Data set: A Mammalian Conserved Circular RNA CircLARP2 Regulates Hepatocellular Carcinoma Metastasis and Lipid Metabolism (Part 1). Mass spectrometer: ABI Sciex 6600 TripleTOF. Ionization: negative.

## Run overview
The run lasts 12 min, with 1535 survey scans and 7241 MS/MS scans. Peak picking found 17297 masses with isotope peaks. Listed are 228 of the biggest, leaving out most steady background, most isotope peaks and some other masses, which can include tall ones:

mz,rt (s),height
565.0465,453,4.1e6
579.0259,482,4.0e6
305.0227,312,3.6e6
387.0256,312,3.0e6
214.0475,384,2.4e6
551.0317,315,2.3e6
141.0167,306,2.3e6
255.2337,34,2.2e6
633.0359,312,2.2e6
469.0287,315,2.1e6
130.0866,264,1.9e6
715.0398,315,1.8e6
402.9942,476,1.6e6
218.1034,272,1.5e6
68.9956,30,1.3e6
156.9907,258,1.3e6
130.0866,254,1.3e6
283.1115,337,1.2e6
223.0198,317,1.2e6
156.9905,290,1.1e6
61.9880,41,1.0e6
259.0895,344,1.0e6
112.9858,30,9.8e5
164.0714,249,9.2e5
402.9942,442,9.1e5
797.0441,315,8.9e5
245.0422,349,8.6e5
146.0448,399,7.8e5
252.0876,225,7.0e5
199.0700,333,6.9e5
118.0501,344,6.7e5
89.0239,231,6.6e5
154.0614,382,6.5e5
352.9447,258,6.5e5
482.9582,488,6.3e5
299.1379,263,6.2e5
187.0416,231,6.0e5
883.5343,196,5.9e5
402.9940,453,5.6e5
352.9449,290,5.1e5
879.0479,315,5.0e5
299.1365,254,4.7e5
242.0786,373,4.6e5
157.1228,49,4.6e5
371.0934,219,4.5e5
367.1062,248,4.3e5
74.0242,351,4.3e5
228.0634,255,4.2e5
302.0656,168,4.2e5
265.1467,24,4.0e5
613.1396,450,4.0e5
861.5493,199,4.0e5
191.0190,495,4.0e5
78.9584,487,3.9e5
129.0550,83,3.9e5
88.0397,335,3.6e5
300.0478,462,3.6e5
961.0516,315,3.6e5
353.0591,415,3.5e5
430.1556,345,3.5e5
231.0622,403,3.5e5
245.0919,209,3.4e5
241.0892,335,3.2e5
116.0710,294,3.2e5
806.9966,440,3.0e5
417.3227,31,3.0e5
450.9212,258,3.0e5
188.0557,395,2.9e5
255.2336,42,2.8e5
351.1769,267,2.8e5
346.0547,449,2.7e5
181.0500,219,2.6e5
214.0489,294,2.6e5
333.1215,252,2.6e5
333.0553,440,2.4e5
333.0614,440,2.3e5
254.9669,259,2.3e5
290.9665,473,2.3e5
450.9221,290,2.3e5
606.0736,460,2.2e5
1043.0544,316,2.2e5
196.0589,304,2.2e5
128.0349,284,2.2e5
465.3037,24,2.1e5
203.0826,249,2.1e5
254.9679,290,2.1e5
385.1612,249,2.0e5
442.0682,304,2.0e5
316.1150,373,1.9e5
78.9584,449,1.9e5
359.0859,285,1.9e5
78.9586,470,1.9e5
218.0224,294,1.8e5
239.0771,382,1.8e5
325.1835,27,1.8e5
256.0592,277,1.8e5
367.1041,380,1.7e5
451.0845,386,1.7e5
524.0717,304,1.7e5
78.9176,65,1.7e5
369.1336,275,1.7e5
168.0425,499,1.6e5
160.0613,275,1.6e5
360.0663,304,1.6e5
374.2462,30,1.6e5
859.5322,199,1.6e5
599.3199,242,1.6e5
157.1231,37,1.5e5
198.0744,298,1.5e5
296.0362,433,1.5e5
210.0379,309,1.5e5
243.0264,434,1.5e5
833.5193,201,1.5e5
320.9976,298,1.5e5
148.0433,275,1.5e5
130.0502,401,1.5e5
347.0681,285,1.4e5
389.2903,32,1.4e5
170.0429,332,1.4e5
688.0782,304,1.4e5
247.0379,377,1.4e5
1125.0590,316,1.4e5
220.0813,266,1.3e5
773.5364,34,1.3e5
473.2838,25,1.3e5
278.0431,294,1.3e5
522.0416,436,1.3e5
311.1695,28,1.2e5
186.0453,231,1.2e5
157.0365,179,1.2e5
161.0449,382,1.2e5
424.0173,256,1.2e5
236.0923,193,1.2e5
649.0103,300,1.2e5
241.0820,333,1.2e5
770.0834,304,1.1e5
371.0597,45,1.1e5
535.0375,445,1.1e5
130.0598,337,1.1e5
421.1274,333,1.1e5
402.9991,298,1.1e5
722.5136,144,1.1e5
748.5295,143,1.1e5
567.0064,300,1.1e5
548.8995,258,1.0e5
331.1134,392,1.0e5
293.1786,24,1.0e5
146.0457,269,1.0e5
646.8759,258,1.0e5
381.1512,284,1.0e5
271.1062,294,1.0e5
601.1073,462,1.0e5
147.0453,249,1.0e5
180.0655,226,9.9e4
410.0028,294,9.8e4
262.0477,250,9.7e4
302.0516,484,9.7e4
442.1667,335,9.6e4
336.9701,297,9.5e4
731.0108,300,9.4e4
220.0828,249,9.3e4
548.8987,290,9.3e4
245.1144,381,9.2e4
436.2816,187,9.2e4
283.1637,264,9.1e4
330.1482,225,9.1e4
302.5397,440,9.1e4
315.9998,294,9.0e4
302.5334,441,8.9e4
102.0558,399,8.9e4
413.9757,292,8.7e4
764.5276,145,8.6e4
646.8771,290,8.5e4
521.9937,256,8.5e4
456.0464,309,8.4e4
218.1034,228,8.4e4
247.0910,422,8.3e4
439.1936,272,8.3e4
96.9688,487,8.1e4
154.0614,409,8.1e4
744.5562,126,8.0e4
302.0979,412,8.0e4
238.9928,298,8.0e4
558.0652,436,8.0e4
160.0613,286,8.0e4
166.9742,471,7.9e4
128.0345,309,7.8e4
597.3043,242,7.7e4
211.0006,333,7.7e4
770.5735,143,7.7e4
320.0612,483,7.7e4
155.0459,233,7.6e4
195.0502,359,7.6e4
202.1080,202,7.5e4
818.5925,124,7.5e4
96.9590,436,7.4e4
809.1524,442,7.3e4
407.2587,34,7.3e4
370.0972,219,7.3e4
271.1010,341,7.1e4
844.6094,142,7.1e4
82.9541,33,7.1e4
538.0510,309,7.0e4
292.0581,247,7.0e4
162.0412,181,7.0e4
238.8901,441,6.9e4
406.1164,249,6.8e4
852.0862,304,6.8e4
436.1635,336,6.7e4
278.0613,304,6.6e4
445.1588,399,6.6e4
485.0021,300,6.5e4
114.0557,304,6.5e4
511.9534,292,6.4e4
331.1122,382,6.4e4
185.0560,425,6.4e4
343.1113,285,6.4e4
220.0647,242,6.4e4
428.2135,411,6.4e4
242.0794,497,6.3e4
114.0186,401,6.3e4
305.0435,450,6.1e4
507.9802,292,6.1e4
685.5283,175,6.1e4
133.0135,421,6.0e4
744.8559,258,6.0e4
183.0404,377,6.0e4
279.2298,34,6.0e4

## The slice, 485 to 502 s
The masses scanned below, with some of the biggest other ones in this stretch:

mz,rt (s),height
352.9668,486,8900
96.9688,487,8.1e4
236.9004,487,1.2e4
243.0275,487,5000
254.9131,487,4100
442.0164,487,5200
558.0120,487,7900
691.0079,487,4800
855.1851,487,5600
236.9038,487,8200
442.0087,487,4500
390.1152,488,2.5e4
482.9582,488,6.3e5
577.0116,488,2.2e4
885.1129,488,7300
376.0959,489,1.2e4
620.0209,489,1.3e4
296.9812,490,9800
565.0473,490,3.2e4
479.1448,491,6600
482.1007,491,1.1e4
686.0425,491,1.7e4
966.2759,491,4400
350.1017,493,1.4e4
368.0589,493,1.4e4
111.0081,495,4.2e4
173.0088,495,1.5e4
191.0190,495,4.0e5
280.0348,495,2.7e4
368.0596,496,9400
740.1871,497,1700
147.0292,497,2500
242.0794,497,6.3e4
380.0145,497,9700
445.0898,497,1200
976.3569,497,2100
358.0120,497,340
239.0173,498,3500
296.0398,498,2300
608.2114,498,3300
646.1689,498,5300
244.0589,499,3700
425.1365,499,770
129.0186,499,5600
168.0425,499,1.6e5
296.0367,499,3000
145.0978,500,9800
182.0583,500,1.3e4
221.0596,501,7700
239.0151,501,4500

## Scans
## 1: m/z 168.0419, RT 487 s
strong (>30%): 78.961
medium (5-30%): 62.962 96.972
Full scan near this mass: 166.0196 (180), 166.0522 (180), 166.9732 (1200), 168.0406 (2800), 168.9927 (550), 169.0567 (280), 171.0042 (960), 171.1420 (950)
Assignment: The ion is C4H11NO4P-. This scan alone may not settle the call. Much of the strong signal is not assigned to this ion.

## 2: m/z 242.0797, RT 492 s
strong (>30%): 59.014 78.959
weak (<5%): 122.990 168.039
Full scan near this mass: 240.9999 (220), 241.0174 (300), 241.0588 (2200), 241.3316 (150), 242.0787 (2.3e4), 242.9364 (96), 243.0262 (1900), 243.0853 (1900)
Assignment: The ion is C7H17NO6P-. (p = 0.95).
Ranked candidates for C7H18NO6P [M-H]-:
  CN(C)CCOP(=O)(O)OCC(O)CO, p=10%
  something else, p=90%
Peak assignments:
  m/z 78.959 O3P- (C7H17NO3 lost)
  m/z 59.014 C2H3O2- (C5H14NO4P lost)

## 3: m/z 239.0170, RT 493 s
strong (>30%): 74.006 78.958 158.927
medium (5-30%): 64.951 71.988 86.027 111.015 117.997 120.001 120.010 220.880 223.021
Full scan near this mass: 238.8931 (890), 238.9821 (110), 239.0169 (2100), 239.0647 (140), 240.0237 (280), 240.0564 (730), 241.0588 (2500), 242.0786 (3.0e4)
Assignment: [M-H]- of C6H12N2O4S2, probably Cystine, NC(CSSCC(N)C(=O)O)C(=O)O. Much of the strong signal is not assigned to this ion.

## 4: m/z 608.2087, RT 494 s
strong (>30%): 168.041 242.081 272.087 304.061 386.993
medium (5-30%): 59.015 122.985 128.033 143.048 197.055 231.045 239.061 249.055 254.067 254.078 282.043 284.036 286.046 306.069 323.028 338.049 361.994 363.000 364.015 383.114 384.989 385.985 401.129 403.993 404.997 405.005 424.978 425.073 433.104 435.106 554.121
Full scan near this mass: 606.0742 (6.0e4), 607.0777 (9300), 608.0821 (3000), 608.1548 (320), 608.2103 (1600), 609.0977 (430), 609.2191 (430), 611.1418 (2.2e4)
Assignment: Fragments with one fitting formula: 59.015 C2H3O2-. Candidate ion formulas, none certain: C27H34N3O13- 0.11. The spectrum may be mixed.

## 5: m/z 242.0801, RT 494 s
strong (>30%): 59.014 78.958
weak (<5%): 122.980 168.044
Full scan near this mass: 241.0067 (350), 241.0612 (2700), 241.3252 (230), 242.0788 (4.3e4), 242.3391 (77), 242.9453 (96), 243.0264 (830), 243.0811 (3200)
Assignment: The ion is C7H17NO6P-. (p = 0.95).
Ranked candidates for C7H18NO6P [M-H]-:
  CN(C)CCOP(=O)(O)OCC(O)CO, p=10%
  something else, p=90%
Peak assignments:
  m/z 78.958 O3P- (C7H17NO3 lost)
  m/z 59.014 C2H3O2- (C5H14NO4P lost)

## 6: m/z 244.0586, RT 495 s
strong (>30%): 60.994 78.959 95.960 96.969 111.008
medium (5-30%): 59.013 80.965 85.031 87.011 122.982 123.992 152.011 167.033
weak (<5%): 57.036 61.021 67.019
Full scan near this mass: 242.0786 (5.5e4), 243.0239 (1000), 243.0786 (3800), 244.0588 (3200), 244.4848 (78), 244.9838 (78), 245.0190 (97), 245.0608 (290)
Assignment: Ion formula probably C6H15NO7P-. Another ion of the same compound would help confirm this. (p = 0.54).
Peak assignments:
  m/z 152.011 C3H7NO4P- (C3H8O3 lost)
  m/z 111.008 C5H3O3-
  m/z 96.969 H2O4P- (C6H13NO3 lost)
  m/z 78.959 O3P- (C6H15NO4 lost)
  m/z 60.994 CHO3- (C5H14NO4P lost)
  m/z 59.013 C2H3O2- (C4H12NO5P lost)

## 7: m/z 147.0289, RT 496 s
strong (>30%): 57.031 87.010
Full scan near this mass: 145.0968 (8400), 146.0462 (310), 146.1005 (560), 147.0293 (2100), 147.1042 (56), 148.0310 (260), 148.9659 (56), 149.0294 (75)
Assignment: Ion formula probably C5H7O5-. This scan alone may not settle the call. (p = 0.83).
Peak assignments:
  m/z 87.010 C3H3O3- (C2H4O2 lost)

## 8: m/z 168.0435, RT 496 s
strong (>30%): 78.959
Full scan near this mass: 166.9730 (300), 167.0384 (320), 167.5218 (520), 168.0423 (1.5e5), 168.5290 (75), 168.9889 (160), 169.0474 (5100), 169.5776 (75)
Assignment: Ion C4H11NO4P-, likely [M-H]- of C4H12NO4P; structure open. (p = 0.92). Likely class: Organic phosphoric acids and derivatives. This scan alone may not settle the call.
Ranked candidates for C4H12NO4P [M-H]-:
  Demanyl phosphate, CN(C)CCOP(=O)(O)O, p=31%
  2-(ethylamino)ethyl dihydrogen phosphate, CCNCCOP(=O)(O)O, p=5%
  something else, p=64%
Peak assignments:
  m/z 78.959 O3P- (C4H11NO lost)

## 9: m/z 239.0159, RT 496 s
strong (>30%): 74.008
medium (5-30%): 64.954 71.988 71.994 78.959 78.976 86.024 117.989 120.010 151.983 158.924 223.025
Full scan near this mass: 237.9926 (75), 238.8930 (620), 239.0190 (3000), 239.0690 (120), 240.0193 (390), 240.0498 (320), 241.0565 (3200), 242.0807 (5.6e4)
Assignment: [M-H]- of C6H12N2O4S2, probably Cystine, NC(CSSCC(N)C(=O)O)C(=O)O. (p = 0.80). Likely class: Carboxylic acids and derivatives.
Ranked candidates for C6H12N2O4S2 [M-H]-:
  Cystine, NC(CSSCC(N)C(=O)O)C(=O)O, p=80%
  NC(CSSCC(N)C(=O)O)OC=O, p=3%
  something else, p=17%
Peak assignments:
  m/z 86.024 C3H4NO2- (C3H7NO2S2 lost)
  m/z 74.008 C2H4NS- (C4H7NO4S lost)

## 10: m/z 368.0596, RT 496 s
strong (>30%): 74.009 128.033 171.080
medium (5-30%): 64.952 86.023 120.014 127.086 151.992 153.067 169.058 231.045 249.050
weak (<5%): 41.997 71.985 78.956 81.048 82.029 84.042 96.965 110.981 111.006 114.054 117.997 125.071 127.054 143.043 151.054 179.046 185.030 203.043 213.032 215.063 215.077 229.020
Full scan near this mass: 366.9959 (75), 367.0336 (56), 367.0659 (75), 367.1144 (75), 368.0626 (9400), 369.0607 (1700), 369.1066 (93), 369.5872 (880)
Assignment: The ion is C11H18N3O7S2-.

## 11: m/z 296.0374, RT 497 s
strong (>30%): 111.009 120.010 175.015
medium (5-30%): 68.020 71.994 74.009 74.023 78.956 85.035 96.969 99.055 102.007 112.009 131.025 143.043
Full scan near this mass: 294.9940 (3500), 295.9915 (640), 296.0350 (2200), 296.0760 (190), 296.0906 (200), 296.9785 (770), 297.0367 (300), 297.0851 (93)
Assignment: The ion is C8H14N3O5S2-. This scan alone may not settle the call.

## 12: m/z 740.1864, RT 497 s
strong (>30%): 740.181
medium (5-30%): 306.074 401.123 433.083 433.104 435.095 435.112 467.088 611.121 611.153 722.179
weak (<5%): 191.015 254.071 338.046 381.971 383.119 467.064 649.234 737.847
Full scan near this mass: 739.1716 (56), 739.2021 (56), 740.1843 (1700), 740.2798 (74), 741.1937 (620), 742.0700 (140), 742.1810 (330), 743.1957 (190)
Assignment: Candidate ion formulas, none certain: C28H38NO22- 0.44; C32H40NO15P2- 0.14.

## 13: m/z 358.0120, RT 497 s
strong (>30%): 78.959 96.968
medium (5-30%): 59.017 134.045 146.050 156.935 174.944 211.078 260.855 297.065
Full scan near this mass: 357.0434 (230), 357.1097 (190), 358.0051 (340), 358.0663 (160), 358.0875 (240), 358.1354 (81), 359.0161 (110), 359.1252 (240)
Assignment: Reads as inorganic or metal-containing ion. (p = 0.65)

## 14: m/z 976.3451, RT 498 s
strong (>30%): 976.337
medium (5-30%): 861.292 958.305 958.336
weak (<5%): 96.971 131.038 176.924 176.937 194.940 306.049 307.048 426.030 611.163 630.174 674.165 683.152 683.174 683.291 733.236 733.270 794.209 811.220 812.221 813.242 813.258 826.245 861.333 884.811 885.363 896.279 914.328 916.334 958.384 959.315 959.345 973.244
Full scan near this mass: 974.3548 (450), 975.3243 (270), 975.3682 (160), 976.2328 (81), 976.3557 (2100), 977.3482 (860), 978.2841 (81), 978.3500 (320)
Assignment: Mass differences fit NH3 to 959.315, H2O to 958.336.

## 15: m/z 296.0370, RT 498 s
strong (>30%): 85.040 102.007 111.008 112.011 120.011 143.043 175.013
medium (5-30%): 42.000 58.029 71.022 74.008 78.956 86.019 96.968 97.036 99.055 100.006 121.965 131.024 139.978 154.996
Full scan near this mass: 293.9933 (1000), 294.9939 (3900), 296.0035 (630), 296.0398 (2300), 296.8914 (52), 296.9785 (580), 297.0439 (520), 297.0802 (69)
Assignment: Tentatively Cystinylglycine, NC(CSSCC(N)C(=O)NCC(=O)O)C(=O)O or a related isomer (C8H15N3O5S2, [M-H]-). (p = 0.51).
Peak assignments:
  m/z 154.996 C2H7N2O2S2- (C6H7NO3 lost)
  m/z 120.011 C3H6NO2S- (C5H8N2O3S lost)
  m/z 111.008 C5H3O3- (C3H11N3O2S2 lost)
  m/z 85.040 C3H5N2O-
  m/z 74.008 C2H4NS-
  m/z 58.029 C2H4NO-

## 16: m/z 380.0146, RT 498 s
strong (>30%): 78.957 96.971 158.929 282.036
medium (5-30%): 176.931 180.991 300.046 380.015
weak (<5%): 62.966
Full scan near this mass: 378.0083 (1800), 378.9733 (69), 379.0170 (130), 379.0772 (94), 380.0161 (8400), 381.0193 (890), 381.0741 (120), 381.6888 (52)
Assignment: The ion is C8H16NO12P2-. Much of the strong signal is not assigned to this ion.

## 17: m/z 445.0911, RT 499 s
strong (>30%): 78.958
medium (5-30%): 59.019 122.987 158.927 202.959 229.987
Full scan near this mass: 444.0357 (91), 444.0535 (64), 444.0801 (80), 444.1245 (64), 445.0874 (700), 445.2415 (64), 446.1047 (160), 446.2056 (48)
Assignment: Reads as inorganic or metal-containing ion. (p = 0.80)

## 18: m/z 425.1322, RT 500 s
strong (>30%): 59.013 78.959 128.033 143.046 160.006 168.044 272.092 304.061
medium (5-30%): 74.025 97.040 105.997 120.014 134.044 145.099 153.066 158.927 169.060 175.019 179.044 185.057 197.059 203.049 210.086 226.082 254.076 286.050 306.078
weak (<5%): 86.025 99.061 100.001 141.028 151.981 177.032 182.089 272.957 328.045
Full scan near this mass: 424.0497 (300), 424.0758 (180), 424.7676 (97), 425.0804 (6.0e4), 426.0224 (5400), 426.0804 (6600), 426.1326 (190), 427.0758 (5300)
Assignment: Fragments with one fitting formula: 74.025 C2H4NO2-, 59.013 C2H3O2-.

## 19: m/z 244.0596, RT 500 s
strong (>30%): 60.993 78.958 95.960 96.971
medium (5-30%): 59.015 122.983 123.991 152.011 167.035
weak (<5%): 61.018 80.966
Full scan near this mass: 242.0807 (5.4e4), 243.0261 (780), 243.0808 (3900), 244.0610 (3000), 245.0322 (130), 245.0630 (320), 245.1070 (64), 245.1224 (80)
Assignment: Ion formula probably C6H15NO7P-. Another ion of the same compound would help confirm this. (p = 0.63).
Peak assignments:
  m/z 152.011 C3H7NO4P- (C3H8O3 lost)
  m/z 96.971 H2O4P- (C6H13NO3 lost)
  m/z 78.958 O3P- (C6H15NO4 lost)
  m/z 60.993 CHO3- (C5H14NO4P lost)
  m/z 59.015 C2H3O2- (C4H12NO5P lost)

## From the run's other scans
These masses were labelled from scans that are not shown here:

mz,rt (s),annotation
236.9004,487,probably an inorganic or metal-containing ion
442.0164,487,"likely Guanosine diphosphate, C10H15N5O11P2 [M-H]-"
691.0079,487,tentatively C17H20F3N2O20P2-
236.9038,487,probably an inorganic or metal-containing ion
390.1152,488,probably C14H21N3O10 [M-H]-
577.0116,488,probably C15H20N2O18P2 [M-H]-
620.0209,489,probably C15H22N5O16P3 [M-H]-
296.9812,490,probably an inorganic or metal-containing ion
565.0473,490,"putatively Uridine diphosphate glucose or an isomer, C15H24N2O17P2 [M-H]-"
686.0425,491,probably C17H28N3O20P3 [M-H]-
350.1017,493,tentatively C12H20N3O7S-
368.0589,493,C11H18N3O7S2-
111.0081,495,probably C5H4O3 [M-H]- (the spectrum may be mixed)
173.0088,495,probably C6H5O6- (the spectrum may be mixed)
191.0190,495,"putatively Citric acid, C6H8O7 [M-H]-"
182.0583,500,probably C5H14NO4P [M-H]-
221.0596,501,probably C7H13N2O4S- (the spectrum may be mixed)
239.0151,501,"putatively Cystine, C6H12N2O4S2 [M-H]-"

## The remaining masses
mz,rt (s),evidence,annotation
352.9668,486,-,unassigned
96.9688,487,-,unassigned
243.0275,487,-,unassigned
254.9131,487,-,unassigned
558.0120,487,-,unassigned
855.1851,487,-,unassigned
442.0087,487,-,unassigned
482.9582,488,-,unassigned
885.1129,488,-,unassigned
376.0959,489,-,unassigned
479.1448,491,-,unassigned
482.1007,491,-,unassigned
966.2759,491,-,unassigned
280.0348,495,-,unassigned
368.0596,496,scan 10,probably C11H18N3O7S2-
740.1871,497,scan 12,unassigned
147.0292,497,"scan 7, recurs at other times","tentatively C5H7O5- (perhaps background, or a peak's tail)"
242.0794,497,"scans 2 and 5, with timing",probably [M+CH3COO]- of the molecule that gives 182.0583 (C5H14NO4P)
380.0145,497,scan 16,probably C8H16NO12P2- (the spectrum may be mixed)
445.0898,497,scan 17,probably an inorganic or metal-containing ion
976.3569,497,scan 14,unassigned
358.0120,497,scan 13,probably an inorganic or metal-containing ion
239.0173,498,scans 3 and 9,"likely Cystine, C6H12N2O4S2 [M-H]- (the spectrum may be mixed)"
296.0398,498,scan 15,"tentatively Cystinylglycine or an isomer, C8H15N3O5S2 [M-H]-"
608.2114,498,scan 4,unassigned
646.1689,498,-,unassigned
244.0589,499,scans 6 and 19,tentatively C6H15NO7P-
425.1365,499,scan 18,unassigned
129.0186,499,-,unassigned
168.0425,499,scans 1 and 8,probably C4H12NO4P [M-H]-
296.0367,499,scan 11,probably C8H14N3O5S2-
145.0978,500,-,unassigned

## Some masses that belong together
- At 500 s, 2 masses probably come from one molecule, C5H14NO4P: 182.0583 [M-H]- and 242.0794 [M+CH3COO]-.